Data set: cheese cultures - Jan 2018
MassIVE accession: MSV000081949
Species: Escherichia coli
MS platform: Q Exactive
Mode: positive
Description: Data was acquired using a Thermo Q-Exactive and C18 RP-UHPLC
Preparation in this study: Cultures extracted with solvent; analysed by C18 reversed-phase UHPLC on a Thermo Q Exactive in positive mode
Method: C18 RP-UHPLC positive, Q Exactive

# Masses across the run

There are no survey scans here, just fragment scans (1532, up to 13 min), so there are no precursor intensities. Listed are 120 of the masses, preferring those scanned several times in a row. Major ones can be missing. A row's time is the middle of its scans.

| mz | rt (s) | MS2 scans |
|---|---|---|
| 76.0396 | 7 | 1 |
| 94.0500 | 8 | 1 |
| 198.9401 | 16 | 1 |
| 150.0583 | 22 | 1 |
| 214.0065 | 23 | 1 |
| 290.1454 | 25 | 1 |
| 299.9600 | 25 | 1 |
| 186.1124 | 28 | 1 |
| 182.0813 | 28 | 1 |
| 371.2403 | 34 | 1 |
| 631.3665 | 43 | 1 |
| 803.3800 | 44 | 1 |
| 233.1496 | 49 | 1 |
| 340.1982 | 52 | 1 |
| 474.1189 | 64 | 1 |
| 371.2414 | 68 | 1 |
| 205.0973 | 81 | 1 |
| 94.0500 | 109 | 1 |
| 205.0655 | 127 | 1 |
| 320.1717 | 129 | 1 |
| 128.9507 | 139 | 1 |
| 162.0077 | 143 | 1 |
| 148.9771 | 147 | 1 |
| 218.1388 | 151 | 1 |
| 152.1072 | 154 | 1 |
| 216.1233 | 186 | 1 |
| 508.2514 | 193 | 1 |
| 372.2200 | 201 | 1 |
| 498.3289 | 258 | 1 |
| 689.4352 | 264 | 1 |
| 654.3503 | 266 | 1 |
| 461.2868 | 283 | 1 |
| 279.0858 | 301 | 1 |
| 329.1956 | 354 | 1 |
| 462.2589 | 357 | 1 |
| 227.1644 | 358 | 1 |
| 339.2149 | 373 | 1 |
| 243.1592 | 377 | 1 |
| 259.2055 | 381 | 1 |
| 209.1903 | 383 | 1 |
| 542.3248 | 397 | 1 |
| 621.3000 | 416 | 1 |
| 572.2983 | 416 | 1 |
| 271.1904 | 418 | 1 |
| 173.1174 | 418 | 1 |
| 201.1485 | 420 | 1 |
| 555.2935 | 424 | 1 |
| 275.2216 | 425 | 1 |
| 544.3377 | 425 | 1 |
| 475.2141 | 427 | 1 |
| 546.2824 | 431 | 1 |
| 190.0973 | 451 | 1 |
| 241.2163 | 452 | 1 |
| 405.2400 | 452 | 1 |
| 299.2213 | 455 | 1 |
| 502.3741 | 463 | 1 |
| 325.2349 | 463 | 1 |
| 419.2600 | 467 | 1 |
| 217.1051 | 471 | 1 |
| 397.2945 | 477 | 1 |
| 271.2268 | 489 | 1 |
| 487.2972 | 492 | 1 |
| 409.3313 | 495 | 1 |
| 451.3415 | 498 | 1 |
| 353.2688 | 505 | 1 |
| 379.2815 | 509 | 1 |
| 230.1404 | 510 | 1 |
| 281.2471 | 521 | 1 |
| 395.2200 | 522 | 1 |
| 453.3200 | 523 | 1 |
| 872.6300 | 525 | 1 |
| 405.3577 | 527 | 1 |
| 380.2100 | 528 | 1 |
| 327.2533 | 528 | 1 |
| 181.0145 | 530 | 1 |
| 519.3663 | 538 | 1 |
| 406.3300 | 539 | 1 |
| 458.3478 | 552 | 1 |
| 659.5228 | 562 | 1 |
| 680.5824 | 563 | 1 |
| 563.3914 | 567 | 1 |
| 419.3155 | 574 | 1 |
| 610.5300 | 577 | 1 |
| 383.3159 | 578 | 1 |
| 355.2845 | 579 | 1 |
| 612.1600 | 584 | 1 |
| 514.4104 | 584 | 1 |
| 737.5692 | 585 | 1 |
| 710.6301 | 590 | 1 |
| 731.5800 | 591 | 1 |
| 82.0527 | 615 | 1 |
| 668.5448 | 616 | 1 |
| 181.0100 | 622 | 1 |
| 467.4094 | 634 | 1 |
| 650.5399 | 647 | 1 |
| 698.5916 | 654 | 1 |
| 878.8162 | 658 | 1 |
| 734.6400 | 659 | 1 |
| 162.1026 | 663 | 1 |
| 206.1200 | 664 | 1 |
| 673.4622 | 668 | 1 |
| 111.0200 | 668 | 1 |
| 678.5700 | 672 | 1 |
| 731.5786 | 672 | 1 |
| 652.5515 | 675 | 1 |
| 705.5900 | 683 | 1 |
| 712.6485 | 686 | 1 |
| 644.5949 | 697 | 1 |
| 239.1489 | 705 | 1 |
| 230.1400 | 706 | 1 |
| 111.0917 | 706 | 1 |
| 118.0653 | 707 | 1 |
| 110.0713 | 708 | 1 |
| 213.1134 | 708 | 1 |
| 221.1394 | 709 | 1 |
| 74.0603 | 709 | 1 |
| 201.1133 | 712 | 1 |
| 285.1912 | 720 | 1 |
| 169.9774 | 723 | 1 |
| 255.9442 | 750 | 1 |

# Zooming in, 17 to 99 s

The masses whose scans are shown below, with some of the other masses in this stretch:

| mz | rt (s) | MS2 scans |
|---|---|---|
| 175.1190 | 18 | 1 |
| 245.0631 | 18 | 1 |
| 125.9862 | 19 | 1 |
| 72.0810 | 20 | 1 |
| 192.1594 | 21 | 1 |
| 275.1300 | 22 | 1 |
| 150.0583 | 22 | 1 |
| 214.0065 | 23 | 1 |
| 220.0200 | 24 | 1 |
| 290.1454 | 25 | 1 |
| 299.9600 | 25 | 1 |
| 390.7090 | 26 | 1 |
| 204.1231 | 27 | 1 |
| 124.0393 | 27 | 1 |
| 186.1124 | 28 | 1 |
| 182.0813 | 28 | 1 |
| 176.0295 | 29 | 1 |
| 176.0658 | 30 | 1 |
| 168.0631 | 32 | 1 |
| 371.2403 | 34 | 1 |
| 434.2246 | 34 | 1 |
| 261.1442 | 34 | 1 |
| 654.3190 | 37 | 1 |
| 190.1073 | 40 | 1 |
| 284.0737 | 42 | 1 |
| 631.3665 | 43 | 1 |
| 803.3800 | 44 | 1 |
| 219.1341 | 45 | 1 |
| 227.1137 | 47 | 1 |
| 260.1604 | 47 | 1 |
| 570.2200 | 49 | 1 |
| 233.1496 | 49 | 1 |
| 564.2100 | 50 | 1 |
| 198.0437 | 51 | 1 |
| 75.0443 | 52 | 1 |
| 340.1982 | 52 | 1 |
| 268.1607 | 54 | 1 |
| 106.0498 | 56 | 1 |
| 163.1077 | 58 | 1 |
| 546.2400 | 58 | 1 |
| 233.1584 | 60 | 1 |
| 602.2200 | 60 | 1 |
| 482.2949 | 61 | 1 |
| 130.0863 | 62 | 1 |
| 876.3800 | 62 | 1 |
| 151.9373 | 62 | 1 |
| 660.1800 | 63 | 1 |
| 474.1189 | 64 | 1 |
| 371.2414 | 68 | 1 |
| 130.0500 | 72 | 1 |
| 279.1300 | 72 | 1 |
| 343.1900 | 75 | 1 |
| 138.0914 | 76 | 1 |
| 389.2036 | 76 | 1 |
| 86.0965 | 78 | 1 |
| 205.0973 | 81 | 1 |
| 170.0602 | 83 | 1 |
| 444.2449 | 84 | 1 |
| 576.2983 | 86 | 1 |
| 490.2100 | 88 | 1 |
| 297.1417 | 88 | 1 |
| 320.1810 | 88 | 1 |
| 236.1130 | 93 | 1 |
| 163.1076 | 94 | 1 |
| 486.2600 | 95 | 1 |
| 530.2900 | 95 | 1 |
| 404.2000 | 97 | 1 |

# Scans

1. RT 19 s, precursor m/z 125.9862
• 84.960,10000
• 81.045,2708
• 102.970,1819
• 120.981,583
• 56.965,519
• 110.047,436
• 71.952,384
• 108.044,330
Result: Reads as calcium adduct ion (CaC3H4NO2+).

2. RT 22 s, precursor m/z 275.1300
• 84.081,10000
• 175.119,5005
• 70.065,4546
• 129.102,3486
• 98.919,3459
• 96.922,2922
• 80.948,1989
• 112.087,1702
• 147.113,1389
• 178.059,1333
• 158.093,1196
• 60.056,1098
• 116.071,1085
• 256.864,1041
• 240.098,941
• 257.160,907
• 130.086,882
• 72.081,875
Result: Small ions: 112.087 C5H10N3+, 84.081 C5H10N+, 72.081 C4H10N+, 70.065 C4H8N+. Possible markers: 84.081 (lysine or pipecolate immonium), 70.065 (proline immonium).

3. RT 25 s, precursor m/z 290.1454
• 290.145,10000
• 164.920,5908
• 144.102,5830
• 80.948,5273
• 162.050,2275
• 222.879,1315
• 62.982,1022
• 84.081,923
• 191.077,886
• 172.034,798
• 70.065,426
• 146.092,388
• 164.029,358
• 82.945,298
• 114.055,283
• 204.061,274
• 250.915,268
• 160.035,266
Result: Small ions: 146.092 C5H12N3O2+, 84.081 C5H10N+, 70.065 C4H8N+. Possible markers: 84.081 (lysine or pipecolate immonium).

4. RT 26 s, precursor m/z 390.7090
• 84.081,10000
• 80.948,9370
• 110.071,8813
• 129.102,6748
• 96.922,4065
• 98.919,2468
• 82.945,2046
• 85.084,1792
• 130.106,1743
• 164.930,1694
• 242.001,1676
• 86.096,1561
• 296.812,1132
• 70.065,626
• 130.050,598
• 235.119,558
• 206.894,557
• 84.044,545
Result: Small ions: 130.050 C5H8NO3+, 129.102 C6H13N2O+, 110.071 C5H8N3+, 86.096 C5H12N+, 84.081 C5H10N+, 84.044 C4H6NO+, 70.065 C4H8N+. Possible markers: 110.071 (histidine immonium), 86.096 (leucine or isoleucine immonium), 84.081 (lysine or pipecolate immonium).

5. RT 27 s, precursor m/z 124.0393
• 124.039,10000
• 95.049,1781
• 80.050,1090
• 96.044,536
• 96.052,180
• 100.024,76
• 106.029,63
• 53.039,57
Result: The ion is C6H6NO2+.

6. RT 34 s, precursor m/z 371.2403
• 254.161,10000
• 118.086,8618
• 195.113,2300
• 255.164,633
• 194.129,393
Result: Small ions: 118.086 C5H12NO2+.

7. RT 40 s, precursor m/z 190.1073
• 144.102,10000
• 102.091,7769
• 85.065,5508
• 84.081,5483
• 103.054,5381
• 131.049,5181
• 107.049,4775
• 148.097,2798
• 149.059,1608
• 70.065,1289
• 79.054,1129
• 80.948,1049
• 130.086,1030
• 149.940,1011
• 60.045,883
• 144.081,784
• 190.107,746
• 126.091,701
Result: The ion is C8H16NO4+.
Peak formulas, by exact mass:
- 190.107: C8H16NO4+ precursor
- 148.097: C6H14NO3+
- 144.102: C7H14NO2+
- 130.086: C6H12NO2+
- 126.091: C7H12NO+
- 107.049: C7H7O+
- 102.091: C5H12NO+
- 85.065: C5H9O+
- 84.081: C5H10N+
- 79.054: C6H7+
- 70.065: C4H8N+
- 60.045: C2H6NO+

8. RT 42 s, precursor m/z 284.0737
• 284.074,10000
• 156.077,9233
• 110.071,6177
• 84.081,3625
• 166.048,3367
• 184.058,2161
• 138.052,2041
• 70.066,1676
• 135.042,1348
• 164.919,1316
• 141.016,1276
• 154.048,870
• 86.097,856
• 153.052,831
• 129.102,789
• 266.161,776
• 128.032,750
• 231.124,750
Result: Likely formula C10H15NO7 ([M+Na]+, ion C10H15NNaO7+). This scan alone may not settle the call.
Peak formulas, by exact mass:
- 284.074: C10H15NNaO7+ precursor
- 184.058: C6H11NNaO4+
- 166.048: C6H9NNaO3+
- 154.048: C5H9NNaO3+
- 153.052: C6H10NaO3+
- 141.016: C4H6NaO4+
- 138.052: C5H9NNaO2+
- 135.042: C6H8NaO2+
- 128.032: C3H7NNaO3+
- 86.097: C5H12N+
- 84.081: C5H10N+
- 70.066: C4H8N+
Candidates for C10H15NO7 [M+Na]+, with the chance of each:
- 2-(3-carboxypropanoylamino)hexanedioic acid, O=C(O)CCCC(NC(=O)CCC(=O)O)C(=O)O, p=0.44
- CC(=O)NC(CCOC(=O)CCC(=O)O)C(=O)O (in silico), p=0.04
- none of these, p=0.52

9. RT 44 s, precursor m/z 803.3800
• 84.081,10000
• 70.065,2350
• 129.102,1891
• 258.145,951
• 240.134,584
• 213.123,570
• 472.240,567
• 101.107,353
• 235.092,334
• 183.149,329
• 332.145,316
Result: Likely formula C33H54N8O15 ([M+H]+, ion C33H55N8O15+).
Peak formulas, by exact mass:
- 258.145: C11H20N3O4+
- 240.134: C11H18N3O3+
- 213.123: C10H17N2O3+
- 129.102: C6H13N2O+
- 84.081: C5H10N+
- 70.065: C4H8N+
Candidates for C33H54N8O15 [M+H]+, with the chance of each:
- CC(C)C(NC(=O)C(CC(=O)O)NC(=O)C(CCC(=O)O)NC(=O)C(N)CCCCN)C(=O)N1CCCC1C(=O)NC(CO)C(=O)NC(CCC(=O)O)C(=O)O (in silico), p=0.20
- none of these, p=0.80

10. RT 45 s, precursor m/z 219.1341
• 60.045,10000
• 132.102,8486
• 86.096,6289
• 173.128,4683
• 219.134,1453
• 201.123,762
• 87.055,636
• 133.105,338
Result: Putatively Serylleucine (C9H18N2O4, [M+H]+): CC(C)CC(NC(=O)C(N)CO)C(=O)O Isomers are not excluded.
Peak formulas, by exact mass:
- 219.134: C9H19N2O4+ precursor
- 201.123: C9H17N2O3+
- 173.128: C8H17N2O2+
- 132.102: C6H14NO2+
- 87.055: C3H7N2O+
- 86.096: C5H12N+
- 60.045: C2H6NO+

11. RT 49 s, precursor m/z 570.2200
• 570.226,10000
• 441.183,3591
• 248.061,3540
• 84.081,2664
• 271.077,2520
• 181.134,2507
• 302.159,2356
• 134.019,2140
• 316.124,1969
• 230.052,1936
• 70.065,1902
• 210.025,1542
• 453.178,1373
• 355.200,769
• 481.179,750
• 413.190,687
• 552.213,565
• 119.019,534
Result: Small ions: 84.081 C5H10N+, 70.065 C4H8N+. Possible markers: 84.081 (lysine or pipecolate immonium), 70.065 (proline immonium).

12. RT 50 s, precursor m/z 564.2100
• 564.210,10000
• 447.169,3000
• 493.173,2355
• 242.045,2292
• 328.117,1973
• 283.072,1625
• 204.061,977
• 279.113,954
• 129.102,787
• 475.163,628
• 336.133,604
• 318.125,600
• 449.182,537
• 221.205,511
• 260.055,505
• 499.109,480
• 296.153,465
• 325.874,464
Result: Small ions: 129.102 C6H13N2O+.

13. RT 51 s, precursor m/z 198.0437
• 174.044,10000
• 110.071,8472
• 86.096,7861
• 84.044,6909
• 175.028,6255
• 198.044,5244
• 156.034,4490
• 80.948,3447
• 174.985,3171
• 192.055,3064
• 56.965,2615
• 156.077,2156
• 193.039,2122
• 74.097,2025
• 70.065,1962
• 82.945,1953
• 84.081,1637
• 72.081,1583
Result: Mass differences fit C2H2O to 156.034. Small ions: 110.071 C5H8N3+, 84.044 C4H6NO+, 74.097 C4H12N+, 72.081 C4H10N+, 70.065 C4H8N+. Possible markers: 110.071 (histidine immonium), 84.044 (glutamate or glutamine fragment), 70.065 (proline immonium).

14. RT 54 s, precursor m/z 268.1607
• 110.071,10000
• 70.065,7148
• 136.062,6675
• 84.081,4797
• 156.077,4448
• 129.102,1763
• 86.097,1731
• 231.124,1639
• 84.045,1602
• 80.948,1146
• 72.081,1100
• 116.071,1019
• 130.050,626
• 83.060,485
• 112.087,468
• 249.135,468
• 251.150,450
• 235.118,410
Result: Small ions: 136.062 C5H6N5+, 110.071 C5H8N3+. Possible markers: 136.062 (protonated adenine), 110.071 (histidine immonium).

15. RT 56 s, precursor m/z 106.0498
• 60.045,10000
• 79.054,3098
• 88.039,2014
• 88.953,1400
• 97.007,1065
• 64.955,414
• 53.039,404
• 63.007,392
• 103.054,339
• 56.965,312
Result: [M+H]+ of C3H7NO3, probably SERINE, NC(CO)C(=O)O. Class: Carboxylic acids and derivatives. This scan alone may not settle the call.
Peak formulas, by exact mass:
- 88.039: C3H6NO2+
- 60.045: C2H6NO+
Candidates for C3H7NO3 [M+H]+, with the chance of each:
- SERINE, NC(CO)C(=O)O, p=0.79
- none of these, p=0.21

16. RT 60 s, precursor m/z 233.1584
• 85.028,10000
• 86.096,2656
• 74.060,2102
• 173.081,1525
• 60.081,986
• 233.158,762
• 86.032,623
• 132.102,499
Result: The ion is C11H22NO4+. What was isolated is the M+1 isotope of that ion.

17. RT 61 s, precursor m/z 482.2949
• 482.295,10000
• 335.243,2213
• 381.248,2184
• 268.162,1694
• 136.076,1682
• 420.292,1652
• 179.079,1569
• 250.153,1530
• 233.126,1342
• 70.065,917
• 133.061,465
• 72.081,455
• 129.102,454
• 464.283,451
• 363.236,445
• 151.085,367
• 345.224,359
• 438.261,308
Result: Likely formula C21H41N5O6 ([M+Na]+, ion C21H41N5NaO6+). Another ion of the same compound would help confirm this.
Peak formulas, by exact mass:
- 482.295: C21H41N5NaO6+ precursor
- 464.283: C21H39N5NaO5+
- 381.248: C17H34N4NaO4+
- 363.236: C17H32N4NaO3+
- 345.224: C16H34NaO6+
- 250.153: C11H21N3NaO2+
- 233.126: C11H18N2NaO2+
- 179.079: C7H12N2NaO2+
- 151.085: C6H12N2NaO+
- 136.076: C8H10NO+
- 133.061: C4H9N2O3+
- 129.102: C6H13N2O+
- 72.081: C4H10N+
- 70.065: C4H8N+

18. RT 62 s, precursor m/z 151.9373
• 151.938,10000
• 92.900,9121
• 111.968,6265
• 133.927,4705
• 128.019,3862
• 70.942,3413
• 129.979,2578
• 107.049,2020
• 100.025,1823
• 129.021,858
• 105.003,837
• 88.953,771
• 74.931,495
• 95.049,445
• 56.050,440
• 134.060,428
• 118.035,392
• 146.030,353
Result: Likely inorganic or metal-containing ion. This scan alone may not settle the call.

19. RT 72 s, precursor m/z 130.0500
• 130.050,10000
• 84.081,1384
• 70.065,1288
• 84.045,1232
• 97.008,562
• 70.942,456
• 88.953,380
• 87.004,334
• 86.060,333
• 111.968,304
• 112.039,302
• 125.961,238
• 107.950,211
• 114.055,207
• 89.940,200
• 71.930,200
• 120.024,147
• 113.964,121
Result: The ion is C5H8NO3+.

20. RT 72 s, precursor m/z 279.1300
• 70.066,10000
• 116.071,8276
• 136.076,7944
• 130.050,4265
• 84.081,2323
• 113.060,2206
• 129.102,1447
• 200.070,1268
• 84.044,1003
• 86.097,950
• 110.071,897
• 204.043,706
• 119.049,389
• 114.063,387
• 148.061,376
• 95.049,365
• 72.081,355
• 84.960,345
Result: Ranked ion formulas (unconfirmed): C9H19N4O6+, score 0.50. The first would be C9H18N4O6 as [M+H]+. Under C9H19N4O6+: assigned product ions: 136.076 C8H10NO+, 130.050 C5H8NO3+, 129.102 C6H13N2O+, 116.071 C5H10NO2+, 113.060 C6H9O2+, 110.071 C5H8N3+, 86.097 C5H12N+, 84.081 C5H10N+, 84.044 C4H6NO+, 70.066 C4H8N+.

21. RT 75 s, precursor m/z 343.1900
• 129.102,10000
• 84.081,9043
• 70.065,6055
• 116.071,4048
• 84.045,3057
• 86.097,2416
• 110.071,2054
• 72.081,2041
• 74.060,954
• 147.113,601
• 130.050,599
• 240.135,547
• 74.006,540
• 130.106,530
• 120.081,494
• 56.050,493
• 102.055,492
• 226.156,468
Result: Small ions: 147.113 C6H15N2O2+, 130.050 C5H8NO3+, 129.102 C6H13N2O+, 116.071 C5H10NO2+, 110.071 C5H8N3+, 86.097 C5H12N+, 84.081 C5H10N+, 84.045 C4H6NO+, 74.060 C3H8NO+, 72.081 C4H10N+, 70.065 C4H8N+. Possible markers: 110.071 (histidine immonium), 86.097 (leucine or isoleucine immonium), 84.081 (lysine or pipecolate immonium).

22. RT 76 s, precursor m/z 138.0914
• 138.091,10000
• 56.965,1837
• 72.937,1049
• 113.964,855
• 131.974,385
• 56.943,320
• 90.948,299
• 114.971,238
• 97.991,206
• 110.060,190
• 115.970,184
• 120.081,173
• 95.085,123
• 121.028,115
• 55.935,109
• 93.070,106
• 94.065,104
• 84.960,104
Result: The ion is C8H12NO+.

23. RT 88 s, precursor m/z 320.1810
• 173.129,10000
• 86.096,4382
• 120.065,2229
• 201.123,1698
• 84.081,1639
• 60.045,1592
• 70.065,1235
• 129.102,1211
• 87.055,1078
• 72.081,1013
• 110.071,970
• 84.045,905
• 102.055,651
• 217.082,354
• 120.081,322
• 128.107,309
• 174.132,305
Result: Likely formula C13H25N3O6 ([M+H]+, ion C13H26N3O6+).
Peak formulas, by exact mass:
- 201.123: C9H17N2O3+
- 173.129: C8H17N2O2+
- 129.102: C6H13N2O+
- 120.065: C4H10NO3+
- 110.071: C5H8N3+
- 102.055: C4H8NO2+
- 87.055: C3H7N2O+
- 86.096: C5H12N+
- 84.081: C5H10N+
- 84.045: C4H6NO+
- 72.081: C4H10N+
- 70.065: C4H8N+
- 60.045: C2H6NO+

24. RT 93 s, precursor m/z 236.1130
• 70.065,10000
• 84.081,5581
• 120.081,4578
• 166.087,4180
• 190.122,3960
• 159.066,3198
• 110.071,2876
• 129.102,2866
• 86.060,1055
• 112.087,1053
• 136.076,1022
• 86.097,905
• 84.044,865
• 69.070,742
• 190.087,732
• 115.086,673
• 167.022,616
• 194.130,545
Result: Tentative composition C9H18NO6+.
Peak formulas, by exact mass:
- 159.066: C7H11O4+
- 136.076: C8H10NO+
- 120.081: C8H10N+
- 86.097: C5H12N+
- 86.060: C4H8NO+
- 84.081: C5H10N+
- 84.044: C4H6NO+
- 70.065: C4H8N+
- 69.070: C5H9+

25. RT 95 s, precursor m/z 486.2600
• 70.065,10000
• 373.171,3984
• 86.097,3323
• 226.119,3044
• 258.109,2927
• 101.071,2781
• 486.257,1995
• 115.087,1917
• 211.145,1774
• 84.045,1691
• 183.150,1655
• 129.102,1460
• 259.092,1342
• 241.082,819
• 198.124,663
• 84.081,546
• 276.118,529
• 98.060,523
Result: Small ions: 129.102 C6H13N2O+, 115.087 C5H11N2O+, 101.071 C4H9N2O+, 98.060 C5H8NO+, 86.097 C5H12N+, 84.081 C5H10N+, 84.045 C4H6NO+, 70.065 C4H8N+. Possible markers: 86.097 (leucine or isoleucine immonium), 84.045 (glutamate or glutamine fragment), 70.065 (proline immonium).

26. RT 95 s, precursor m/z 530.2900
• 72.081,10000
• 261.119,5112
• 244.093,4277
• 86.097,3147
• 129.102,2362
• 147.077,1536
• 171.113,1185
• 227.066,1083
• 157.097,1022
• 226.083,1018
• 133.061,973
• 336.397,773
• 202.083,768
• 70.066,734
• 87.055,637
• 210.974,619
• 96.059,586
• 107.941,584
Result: Small ions: 171.113 C8H15N2O2+, 157.097 C7H13N2O2+, 147.077 C5H11N2O3+, 129.102 C6H13N2O+, 87.055 C3H7N2O+, 86.097 C5H12N+, 72.081 C4H10N+, 70.066 C4H8N+. Possible markers: 86.097 (leucine or isoleucine immonium). Ranked ion formulas (unconfirmed): C25H44N3O7S+, score 0.41.

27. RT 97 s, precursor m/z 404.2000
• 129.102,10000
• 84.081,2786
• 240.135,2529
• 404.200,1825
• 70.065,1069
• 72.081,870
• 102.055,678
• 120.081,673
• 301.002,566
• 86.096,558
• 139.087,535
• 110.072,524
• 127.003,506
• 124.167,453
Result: Ranked ion formulas (unconfirmed): C21H30N3O3S+, score 0.62. The first would be C21H29N3O3S as [M+H]+. Under C21H30N3O3S+: assigned ions: 240.135 C11H18N3O3+, 139.087 C7H11N2O+, 129.102 C6H13N2O+, 120.081 C8H10N+, 110.072 C5H8N3+, 102.055 C4H8NO2+, 86.096 C5H12N+, 84.081 C5H10N+, 72.081 C4H10N+, 70.065 C4H8N+.

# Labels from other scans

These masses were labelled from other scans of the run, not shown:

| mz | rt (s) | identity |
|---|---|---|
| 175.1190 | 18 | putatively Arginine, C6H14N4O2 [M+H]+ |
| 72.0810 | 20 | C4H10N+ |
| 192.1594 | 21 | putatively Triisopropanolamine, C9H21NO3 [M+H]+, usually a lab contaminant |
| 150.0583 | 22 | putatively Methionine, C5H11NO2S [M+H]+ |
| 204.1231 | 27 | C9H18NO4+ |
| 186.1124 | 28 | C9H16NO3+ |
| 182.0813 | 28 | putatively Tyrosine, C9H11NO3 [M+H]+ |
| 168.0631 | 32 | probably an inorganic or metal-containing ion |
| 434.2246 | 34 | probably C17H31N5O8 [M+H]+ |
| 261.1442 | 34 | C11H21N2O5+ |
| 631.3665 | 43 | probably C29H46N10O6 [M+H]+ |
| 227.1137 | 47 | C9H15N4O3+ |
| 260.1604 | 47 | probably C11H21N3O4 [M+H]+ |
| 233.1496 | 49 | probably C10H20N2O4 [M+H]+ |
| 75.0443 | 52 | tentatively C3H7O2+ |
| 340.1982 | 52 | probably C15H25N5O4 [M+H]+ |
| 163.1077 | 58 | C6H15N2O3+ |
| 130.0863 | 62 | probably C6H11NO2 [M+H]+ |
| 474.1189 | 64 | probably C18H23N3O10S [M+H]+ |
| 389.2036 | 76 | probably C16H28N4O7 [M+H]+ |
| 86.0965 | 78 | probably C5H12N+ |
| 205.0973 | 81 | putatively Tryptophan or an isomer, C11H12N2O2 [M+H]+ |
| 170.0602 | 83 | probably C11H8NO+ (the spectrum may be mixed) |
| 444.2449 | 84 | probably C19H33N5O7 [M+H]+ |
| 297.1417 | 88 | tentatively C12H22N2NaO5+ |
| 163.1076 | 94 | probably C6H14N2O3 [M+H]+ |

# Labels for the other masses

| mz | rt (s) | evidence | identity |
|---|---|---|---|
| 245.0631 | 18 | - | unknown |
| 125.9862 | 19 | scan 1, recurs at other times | probably a calcium adduct ion (perhaps background, or a peak's tail) |
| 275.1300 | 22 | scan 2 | unknown |
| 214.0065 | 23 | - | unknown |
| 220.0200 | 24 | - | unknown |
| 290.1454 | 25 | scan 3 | unknown |
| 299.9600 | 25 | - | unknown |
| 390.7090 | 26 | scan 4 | unknown |
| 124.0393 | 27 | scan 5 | probably C6H6NO2+ |
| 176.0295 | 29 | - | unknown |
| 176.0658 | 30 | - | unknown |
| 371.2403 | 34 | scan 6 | unknown |
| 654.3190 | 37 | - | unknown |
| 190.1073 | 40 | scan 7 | C8H16NO4+ |
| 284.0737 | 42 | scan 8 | probably C10H15NO7 [M+Na]+ |
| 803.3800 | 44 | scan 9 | probably C33H54N8O15 [M+H]+ |
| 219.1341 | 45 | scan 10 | putatively Serylleucine or an isomer, C9H18N2O4 [M+H]+ |
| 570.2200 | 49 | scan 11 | unknown |
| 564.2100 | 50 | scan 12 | unknown |
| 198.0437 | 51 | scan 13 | unknown |
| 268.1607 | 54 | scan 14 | unknown |
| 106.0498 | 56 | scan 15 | likely SERINE, C3H7NO3 [M+H]+ |
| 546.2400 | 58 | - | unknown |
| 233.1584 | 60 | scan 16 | perhaps an isotope peak of C11H22NO4+ |
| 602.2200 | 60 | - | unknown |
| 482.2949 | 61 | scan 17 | probably C21H41N5O6 [M+Na]+ |
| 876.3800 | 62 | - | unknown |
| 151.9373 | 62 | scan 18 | probably an inorganic or metal-containing ion |
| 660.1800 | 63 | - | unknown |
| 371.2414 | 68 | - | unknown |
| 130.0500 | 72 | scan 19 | probably C5H8NO3+ |
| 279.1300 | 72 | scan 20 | unknown |
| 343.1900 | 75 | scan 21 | unknown |
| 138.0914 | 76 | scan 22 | probably C8H12NO+ |
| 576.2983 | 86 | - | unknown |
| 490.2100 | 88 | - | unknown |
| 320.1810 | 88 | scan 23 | probably C13H25N3O6 [M+H]+ |
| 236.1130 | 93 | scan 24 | tentatively C9H18NO6+ |
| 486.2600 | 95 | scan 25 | unknown |
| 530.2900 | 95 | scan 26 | unknown |
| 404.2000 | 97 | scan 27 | unknown |